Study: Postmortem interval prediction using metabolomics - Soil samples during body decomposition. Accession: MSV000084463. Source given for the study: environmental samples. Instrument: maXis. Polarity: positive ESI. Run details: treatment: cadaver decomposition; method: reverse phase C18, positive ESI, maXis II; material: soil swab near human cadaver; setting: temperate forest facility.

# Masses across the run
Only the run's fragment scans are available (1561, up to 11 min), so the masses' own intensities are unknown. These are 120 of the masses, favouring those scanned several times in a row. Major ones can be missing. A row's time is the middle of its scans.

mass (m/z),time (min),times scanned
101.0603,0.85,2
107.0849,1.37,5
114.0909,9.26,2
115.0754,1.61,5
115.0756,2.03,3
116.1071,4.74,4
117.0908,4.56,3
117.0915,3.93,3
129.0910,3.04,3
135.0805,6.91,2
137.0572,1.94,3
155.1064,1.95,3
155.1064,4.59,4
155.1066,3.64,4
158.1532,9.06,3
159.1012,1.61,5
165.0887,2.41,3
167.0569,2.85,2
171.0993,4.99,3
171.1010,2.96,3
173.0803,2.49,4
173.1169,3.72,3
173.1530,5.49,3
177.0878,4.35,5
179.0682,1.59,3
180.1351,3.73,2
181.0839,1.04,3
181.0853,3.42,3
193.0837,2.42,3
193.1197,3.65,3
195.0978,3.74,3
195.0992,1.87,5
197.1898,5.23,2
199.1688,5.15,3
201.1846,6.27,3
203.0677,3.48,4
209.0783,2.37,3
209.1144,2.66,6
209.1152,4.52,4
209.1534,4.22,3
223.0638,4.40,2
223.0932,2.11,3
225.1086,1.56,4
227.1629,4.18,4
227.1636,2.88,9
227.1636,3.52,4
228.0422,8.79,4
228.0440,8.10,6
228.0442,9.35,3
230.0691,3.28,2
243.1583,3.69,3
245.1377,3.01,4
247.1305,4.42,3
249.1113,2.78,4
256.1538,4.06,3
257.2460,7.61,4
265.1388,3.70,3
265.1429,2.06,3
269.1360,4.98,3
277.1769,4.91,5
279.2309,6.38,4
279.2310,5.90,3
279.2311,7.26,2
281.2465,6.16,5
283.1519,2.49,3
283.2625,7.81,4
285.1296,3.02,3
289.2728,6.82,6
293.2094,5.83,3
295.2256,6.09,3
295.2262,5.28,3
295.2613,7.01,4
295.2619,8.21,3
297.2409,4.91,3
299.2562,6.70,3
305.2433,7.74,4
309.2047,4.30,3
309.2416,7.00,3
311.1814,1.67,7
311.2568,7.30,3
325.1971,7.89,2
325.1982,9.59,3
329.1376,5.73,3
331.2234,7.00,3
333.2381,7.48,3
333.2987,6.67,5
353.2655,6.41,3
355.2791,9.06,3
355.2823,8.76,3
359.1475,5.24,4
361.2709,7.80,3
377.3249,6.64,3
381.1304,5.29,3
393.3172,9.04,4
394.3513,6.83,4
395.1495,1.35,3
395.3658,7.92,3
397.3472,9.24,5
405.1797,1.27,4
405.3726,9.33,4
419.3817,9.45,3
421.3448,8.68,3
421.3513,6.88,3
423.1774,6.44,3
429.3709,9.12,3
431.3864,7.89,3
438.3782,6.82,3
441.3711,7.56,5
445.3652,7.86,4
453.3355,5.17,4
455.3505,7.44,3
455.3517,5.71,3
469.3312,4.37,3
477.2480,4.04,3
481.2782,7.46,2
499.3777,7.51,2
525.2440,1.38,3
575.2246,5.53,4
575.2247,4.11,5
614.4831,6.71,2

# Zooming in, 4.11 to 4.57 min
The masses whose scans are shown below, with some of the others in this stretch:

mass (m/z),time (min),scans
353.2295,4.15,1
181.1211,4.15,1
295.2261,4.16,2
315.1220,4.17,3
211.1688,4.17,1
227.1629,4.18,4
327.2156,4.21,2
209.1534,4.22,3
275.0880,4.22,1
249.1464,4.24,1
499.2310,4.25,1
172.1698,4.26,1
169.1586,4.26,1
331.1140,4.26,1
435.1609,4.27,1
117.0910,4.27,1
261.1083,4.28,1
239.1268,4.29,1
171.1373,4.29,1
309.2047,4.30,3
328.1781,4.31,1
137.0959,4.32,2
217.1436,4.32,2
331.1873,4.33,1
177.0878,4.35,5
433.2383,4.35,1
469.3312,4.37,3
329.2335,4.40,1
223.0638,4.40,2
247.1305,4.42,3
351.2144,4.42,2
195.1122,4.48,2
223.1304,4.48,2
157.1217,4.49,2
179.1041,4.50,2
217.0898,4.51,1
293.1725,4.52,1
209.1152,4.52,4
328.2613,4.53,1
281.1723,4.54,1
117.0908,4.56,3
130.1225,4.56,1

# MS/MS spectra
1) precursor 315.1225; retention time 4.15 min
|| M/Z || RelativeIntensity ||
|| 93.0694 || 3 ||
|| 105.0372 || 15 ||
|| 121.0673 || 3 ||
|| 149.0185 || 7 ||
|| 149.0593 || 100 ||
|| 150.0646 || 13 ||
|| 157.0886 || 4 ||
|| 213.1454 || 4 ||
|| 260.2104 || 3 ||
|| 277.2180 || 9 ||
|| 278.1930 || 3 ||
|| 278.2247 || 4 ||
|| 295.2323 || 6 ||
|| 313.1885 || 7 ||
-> Likely Diethylene glycol dibenzoate, O=C(OCCOCCOC(=O)c1ccccc1)c1ccccc1 (C18H18O5, [M+H]+).
Ranked candidates for C18H18O5 [M+H]+: Diethylene glycol dibenzoate, O=C(OCCOCCOC(=O)c1ccccc1)c1ccccc1, p=0.82; something else, p=0.18

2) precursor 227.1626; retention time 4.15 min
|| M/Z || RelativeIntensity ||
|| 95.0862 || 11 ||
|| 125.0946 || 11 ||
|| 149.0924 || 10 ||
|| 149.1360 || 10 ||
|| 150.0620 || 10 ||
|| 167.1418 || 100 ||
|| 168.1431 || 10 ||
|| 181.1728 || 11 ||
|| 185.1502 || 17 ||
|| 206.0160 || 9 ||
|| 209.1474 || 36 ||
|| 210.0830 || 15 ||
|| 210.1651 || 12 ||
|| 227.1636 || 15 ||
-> Assigned ions: 167.1418 C11H19O+, 125.0946 C8H13O+. Ion formula probably C13H23O3+.

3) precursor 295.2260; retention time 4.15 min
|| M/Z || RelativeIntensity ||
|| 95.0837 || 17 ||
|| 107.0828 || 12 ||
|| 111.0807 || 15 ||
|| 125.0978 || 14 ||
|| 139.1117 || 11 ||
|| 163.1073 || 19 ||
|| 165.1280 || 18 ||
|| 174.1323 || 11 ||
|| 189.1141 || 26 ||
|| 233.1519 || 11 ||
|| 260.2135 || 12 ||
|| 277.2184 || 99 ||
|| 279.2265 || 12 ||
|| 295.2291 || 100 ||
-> Assigned ions: 277.2184 C18H29O2+, 165.1280 C11H17O+, 111.0807 C7H11O+, 95.0837 C7H11+. Ion formula probably C18H31O3+.

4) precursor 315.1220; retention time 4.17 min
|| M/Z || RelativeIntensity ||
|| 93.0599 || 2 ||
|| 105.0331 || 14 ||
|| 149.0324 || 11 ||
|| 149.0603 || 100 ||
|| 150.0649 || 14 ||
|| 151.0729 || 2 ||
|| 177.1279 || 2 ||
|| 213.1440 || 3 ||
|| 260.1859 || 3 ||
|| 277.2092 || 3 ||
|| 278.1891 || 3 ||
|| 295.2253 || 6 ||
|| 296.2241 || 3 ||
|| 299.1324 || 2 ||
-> Likely Diethylene glycol dibenzoate, O=C(OCCOCCOC(=O)c1ccccc1)c1ccccc1 (C18H18O5, [M+H]+). A better scan would help confirm this.
Ranked candidates for C18H18O5 [M+H]+: Diethylene glycol dibenzoate, O=C(OCCOCCOC(=O)c1ccccc1)c1ccccc1, p=0.87; something else, p=0.13

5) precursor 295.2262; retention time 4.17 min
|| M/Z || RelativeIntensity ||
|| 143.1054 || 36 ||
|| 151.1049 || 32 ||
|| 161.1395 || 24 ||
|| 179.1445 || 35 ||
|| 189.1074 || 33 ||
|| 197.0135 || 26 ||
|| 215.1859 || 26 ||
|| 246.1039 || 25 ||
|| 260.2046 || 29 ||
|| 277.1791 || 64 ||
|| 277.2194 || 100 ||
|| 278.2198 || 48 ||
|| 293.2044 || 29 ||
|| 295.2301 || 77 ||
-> Ion formula probably C18H31O3+. Some main peaks are unassigned, so the spectrum may be mixed.

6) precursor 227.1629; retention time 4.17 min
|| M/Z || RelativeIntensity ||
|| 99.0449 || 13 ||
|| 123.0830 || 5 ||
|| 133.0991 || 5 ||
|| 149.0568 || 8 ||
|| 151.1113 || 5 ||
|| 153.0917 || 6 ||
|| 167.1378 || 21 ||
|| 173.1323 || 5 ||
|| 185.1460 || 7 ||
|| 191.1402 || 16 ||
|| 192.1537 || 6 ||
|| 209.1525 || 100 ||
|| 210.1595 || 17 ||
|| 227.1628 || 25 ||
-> Fragment formulas: 209.1525 C13H21O2+, 153.0917 C9H13O2+, 99.0449 C5H7O2+. Likely formula C13H22O3 ([M+H]+, ion C13H23O3+).

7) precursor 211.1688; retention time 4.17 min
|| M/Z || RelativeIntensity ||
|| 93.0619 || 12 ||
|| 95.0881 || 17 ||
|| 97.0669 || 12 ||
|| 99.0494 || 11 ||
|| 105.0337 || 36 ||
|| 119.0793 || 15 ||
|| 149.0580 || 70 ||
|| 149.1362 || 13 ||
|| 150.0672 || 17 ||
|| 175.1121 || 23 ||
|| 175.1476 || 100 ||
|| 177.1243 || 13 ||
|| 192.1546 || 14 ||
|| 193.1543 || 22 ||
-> Ion formula probably C13H23O2+.

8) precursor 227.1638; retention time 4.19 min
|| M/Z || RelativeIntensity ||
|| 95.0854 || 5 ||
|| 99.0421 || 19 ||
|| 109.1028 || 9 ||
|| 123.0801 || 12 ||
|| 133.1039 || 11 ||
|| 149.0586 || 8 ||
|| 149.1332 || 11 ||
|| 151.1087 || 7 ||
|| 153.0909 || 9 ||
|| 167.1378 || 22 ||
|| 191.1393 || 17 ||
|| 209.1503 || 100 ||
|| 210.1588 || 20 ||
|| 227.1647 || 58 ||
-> Likely formula C13H22O3 ([M+H]+, ion C13H23O3+).

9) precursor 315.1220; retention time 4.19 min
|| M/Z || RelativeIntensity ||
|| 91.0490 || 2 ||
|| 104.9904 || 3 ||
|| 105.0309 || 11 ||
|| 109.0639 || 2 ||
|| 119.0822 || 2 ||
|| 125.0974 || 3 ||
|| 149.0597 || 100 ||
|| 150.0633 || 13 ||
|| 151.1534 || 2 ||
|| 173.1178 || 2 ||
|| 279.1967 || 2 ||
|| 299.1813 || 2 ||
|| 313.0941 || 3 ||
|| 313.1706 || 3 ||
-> Likely Diethylene glycol dibenzoate, O=C(OCCOCCOC(=O)c1ccccc1)c1ccccc1 (C18H18O5, [M+H]+). A better scan would help confirm this.
Ranked candidates for C18H18O5 [M+H]+: Diethylene glycol dibenzoate, O=C(OCCOCCOC(=O)c1ccccc1)c1ccccc1, p=0.86; something else, p=0.14

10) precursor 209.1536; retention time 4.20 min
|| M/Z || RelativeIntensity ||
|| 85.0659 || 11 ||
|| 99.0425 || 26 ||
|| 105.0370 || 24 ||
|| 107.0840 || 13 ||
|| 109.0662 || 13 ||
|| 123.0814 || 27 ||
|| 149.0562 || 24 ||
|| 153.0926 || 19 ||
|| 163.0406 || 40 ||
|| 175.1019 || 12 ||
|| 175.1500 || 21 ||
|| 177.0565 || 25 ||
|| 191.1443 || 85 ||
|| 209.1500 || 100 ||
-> Precursor loses H2O to 191.1443, C4H8 to 153.0926.

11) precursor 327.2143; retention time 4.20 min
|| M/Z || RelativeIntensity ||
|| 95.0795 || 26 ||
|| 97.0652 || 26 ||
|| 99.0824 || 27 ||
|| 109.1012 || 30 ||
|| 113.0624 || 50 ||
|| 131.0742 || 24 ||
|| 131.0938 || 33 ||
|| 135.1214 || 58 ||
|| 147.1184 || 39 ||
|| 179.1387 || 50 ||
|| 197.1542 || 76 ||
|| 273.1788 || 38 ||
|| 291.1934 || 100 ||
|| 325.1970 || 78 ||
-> Ion formula probably C18H31O5+. A better scan would help confirm this. Some main peaks are unassigned, so the spectrum may be mixed.

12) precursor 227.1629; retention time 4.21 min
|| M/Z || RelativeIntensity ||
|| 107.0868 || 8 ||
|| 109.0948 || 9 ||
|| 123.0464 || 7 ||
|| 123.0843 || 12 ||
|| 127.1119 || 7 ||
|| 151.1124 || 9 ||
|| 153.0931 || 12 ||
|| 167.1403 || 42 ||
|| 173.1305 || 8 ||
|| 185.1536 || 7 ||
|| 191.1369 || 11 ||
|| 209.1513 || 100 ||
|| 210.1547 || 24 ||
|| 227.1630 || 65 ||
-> Ion formula probably C13H23O3+.

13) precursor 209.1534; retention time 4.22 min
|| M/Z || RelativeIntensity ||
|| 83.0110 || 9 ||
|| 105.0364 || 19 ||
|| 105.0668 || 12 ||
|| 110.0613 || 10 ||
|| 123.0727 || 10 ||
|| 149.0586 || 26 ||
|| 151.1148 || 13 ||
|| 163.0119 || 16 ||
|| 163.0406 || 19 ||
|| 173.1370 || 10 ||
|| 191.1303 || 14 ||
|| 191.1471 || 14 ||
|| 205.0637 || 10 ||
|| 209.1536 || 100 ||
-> Ion formula probably C13H21O2+. Some main peaks are unassigned, so the spectrum may be mixed.

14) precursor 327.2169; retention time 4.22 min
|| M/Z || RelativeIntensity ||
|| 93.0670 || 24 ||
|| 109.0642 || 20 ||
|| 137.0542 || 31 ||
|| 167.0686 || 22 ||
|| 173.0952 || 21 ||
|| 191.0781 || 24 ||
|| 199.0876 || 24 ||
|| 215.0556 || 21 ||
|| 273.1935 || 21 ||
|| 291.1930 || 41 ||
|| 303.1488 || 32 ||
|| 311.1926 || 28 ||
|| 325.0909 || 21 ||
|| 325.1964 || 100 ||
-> Ion formula probably C18H31O5+. A better scan would help confirm this. Some main peaks are unassigned, so the spectrum may be mixed.

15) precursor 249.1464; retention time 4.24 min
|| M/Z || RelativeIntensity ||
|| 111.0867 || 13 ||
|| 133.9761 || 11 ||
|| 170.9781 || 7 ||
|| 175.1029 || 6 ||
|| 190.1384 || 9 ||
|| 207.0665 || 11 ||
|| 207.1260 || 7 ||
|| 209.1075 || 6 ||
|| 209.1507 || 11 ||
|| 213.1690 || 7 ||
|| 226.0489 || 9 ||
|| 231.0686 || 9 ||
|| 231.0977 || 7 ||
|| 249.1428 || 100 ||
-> Appears at about the same time as scan 6, and together they fit one molecule, C13H22O3, as [M+H]+ there and [M+Na]+ here. So this ion is probably C13H22NaO3+.

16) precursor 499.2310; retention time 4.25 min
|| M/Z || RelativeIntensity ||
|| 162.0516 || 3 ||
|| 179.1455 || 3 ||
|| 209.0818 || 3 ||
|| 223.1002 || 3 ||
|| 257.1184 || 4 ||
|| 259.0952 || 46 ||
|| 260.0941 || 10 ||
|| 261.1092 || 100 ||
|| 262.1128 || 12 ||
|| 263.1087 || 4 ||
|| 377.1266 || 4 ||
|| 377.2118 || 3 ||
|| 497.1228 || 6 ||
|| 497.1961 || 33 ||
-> Ion formula probably C26H36NaO8+.

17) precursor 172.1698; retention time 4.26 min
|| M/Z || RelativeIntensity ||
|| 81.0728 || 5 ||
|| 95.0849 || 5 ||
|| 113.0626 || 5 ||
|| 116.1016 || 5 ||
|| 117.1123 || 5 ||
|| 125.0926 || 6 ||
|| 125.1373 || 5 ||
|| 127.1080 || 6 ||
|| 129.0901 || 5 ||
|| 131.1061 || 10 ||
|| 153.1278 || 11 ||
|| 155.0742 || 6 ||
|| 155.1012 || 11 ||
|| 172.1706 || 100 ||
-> Ion formula probably C10H22NO+. A better scan would help confirm this.

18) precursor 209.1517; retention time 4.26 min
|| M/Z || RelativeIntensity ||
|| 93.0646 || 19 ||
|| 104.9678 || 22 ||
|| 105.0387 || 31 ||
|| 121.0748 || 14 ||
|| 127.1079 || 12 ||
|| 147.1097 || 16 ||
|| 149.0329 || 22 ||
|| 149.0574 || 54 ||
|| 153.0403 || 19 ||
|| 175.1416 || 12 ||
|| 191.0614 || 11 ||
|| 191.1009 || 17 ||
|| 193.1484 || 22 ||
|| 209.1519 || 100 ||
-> Ion formula probably C13H21O2+. A better scan would help confirm this.

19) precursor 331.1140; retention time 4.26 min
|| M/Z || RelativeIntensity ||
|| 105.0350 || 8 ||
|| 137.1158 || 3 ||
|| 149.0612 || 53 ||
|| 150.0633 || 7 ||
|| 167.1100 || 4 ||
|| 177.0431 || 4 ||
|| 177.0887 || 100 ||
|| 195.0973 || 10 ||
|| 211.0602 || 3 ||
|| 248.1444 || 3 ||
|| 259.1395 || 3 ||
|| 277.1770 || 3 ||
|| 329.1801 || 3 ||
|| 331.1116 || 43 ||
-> Ion formula probably C16H20NaO6+.

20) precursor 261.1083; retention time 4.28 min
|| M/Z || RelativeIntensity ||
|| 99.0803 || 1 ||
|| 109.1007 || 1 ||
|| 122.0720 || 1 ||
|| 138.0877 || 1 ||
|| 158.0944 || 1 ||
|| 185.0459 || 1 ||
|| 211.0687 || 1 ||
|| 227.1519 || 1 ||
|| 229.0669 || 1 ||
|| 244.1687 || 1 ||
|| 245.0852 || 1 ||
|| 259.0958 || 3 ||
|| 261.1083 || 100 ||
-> Ion formula probably C13H18NaO4+. This ion alone may not settle the call.

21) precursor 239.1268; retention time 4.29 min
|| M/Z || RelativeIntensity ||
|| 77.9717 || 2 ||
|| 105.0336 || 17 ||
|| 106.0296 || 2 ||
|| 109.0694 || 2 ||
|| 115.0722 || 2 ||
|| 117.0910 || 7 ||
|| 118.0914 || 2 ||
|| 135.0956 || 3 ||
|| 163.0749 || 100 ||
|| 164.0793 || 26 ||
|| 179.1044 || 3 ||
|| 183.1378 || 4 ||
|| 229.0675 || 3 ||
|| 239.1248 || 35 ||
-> Likely formula C13H18O4 ([M+H]+, ion C13H19O4+). Likely class: Benzene and substituted derivatives. A better scan would help confirm this.
Ranked candidates for C13H18O4 [M+H]+: 1-(2-hydroxypropoxy)propan-2-yl benzoate, CC(O)COCC(C)OC(=O)c1ccccc1, p=0.17; 1-(1-hydroxypropan-2-yloxy)propan-2-yl benzoate, CC(CO)OCC(C)OC(=O)c1ccccc1, p=0.08; 2-(2-hydroxypropoxy)propyl benzoate, CC(O)COC(C)COC(=O)c1ccccc1, p=0.08; 3-(3-hydroxypropoxy)propyl benzoate, O=C(OCCCOCCCO)c1ccccc1, p=0.05; 2-(1-hydroxypropan-2-yloxy)propyl benzoate, CC(CO)OC(C)COC(=O)c1ccccc1, p=0.04; something else, p=0.58

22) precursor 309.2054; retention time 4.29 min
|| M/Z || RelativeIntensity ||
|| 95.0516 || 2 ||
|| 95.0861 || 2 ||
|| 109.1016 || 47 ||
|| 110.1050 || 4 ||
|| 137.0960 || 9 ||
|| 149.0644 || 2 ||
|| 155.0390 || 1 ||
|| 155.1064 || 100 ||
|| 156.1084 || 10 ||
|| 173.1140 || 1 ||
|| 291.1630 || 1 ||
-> Peaks explained: 155.1064 C9H15O2+, 109.1016 C8H13+. Ion formula C18H29O4+; adduct and structure open.

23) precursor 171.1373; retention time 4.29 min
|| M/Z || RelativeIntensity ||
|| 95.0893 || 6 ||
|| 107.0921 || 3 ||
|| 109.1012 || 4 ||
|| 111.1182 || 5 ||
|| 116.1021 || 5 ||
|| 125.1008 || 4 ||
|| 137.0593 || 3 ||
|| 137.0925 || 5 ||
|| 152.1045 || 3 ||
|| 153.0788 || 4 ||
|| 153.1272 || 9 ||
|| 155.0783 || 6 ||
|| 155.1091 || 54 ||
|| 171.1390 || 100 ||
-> Likely formula C10H18O2 ([M+H]+, ion C10H19O2+).

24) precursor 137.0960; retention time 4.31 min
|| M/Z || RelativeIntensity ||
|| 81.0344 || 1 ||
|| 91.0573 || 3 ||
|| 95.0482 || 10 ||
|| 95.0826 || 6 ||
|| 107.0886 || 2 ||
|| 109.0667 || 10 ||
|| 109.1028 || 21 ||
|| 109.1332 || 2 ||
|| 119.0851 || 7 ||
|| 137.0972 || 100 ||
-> Ion formula C9H13O+; adduct and structure open.

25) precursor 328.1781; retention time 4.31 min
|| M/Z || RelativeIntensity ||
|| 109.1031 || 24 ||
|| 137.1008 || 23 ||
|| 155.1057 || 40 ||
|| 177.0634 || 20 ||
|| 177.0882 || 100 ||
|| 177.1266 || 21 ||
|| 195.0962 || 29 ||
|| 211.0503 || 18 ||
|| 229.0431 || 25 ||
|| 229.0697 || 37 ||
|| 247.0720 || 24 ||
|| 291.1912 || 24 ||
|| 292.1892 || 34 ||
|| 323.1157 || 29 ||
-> No confident match or formula.

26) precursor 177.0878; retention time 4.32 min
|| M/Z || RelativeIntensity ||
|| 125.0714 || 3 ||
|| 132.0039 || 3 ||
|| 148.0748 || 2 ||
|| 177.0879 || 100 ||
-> Ion formula C9H14NaO2+; adduct and structure open. This ion alone may not settle the call.

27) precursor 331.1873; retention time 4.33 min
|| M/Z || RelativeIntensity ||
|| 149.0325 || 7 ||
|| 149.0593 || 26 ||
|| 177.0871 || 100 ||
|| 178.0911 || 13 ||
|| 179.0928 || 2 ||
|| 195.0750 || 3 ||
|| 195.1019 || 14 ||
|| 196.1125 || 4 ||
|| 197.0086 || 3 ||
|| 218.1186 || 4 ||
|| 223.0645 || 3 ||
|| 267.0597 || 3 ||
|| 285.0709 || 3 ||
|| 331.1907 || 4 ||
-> Ion formula probably C18H28NaO4+. This ion alone may not settle the call.

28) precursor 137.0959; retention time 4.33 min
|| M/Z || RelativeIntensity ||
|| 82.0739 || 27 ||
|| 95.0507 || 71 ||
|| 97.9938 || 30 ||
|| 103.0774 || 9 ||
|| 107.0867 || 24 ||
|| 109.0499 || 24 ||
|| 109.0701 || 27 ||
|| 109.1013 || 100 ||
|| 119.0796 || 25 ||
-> Formula candidates: C9H13O+ 0.43. Precursor loses CO to 109.1013, CH2O to 107.0867. Low-mass fragments fit 107.0867 C8H11+, 95.0507 C6H7O+.

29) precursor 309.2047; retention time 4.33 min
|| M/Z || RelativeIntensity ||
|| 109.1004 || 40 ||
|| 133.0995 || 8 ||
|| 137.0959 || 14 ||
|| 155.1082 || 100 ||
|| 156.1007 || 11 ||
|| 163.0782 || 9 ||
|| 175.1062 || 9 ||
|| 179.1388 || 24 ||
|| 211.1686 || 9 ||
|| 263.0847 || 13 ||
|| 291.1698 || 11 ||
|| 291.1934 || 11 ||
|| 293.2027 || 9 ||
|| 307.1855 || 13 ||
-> Ion formula probably C18H29O4+.

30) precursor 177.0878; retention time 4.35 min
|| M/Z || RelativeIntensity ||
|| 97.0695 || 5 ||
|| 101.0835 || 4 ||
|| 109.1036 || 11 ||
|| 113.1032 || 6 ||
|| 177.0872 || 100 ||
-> Ion formula C9H14NaO2+; adduct and structure open. This ion alone may not settle the call.

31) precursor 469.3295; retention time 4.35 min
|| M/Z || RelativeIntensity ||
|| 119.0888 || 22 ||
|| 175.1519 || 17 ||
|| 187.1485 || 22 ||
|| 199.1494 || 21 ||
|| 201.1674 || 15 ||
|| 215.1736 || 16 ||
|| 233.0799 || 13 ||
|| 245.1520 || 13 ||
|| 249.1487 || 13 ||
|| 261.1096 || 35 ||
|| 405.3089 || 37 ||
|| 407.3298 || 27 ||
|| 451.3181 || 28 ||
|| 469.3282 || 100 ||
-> Peaks explained: 451.3181 C30H43O3+, 407.3298 C29H43O+, 261.1096 C15H17O4+, 245.1520 C16H21O2+, 199.1494 C15H19+, 187.1485 C14H19+. Ion formula probably C30H45O4+.

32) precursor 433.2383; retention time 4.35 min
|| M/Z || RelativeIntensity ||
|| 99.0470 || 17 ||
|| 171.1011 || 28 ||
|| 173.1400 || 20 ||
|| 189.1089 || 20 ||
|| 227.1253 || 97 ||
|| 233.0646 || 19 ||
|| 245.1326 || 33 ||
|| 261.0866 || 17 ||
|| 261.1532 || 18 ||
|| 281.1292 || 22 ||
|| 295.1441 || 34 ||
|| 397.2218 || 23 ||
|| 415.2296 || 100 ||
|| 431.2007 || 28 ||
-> Precursor loses H2O to 415.2296, 2 H2O to 397.2218.

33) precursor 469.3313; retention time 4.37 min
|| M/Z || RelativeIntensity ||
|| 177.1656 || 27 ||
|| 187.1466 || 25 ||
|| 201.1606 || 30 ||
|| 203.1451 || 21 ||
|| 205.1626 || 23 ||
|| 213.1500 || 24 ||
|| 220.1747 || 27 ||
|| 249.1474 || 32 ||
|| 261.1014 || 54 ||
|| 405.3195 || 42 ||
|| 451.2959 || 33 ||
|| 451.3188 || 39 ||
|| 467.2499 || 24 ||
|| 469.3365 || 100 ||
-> Ion formula probably C30H45O4+. A better scan would help confirm this.

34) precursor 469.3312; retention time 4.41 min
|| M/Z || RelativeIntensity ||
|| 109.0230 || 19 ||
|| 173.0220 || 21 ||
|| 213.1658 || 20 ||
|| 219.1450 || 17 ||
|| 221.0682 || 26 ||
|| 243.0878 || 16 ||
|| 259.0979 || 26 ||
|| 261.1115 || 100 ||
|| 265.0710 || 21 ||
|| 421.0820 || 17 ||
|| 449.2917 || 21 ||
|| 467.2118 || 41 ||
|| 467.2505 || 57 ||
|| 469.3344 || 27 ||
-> Ion formula probably C30H45O4+. A better scan would help confirm this. Some main peaks are unassigned, so the spectrum may be mixed.

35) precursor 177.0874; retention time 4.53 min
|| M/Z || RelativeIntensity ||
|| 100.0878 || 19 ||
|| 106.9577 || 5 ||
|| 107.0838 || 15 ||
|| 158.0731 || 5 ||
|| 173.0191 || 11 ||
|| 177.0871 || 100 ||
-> Likely formula C9H14O2 ([M+Na]+, ion C9H14NaO2+). This ion alone may not settle the call.

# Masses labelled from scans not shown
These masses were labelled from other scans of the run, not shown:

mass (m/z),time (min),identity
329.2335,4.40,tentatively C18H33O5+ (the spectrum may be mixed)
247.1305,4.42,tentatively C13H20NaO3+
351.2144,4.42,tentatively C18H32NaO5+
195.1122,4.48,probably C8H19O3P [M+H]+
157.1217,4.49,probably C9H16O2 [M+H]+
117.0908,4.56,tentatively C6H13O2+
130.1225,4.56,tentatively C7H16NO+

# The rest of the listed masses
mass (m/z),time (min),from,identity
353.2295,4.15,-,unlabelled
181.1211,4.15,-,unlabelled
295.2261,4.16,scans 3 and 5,tentatively C18H31O3+
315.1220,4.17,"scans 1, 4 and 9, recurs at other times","likely Diethylene glycol dibenzoate, C18H18O5 [M+H]+, usually a lab contaminant (perhaps background, or a peak's tail)"
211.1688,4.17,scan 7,tentatively C13H23O2+
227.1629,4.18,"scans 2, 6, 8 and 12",probably C13H22O3 [M+H]+
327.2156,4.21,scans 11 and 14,tentatively C18H31O5+ (the spectrum may be mixed)
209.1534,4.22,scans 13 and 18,tentatively C13H21O2+ (the spectrum may be mixed)
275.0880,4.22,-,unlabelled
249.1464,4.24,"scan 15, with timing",probably [M+Na]+ of the molecule that gives 227.1629 (C13H22O3)
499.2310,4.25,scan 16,tentatively C26H36NaO8+
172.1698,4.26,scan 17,tentatively C10H22NO+
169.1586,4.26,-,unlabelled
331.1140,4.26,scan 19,tentatively C16H20NaO6+
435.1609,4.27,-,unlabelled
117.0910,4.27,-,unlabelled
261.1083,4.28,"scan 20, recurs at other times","tentatively C13H18NaO4+ (perhaps background, or a peak's tail)"
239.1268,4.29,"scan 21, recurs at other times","probably C13H18O4 [M+H]+ (perhaps background, or a peak's tail)"
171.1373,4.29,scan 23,probably C10H18O2 [M+H]+
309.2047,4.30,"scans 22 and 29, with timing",probably [2M+H]+ of the molecule that gives 177.0878 (C9H14O2)
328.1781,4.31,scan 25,unlabelled
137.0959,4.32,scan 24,C9H13O+
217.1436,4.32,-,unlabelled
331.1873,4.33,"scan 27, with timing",probably [2M+Na]+ of the molecule that gives 177.0878 (C9H14O2)
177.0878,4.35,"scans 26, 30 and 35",probably C9H14O2 [M+Na]+
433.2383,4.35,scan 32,unlabelled
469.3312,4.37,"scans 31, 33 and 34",tentatively C30H45O4+
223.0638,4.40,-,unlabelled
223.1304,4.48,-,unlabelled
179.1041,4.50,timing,probably [M+Na]+ of the molecule that gives 157.1217 (C9H16O2)
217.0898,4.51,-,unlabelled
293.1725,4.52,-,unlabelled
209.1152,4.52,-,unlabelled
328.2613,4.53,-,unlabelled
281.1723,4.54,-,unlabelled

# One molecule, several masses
- At 4.18 min, 2 masses probably come from one molecule, C13H22O3: 227.1629 [M+H]+ and 249.1464 [M+Na]+.
- At 4.35 min, 3 masses probably come from one molecule, C9H14O2: 177.0878 [M+Na]+, 309.2047 [2M+H]+ and 331.1873 [2M+Na]+.
- At 4.49 min, 2 masses probably come from one molecule, C9H16O2: 157.1217 [M+H]+ and 179.1041 [M+Na]+.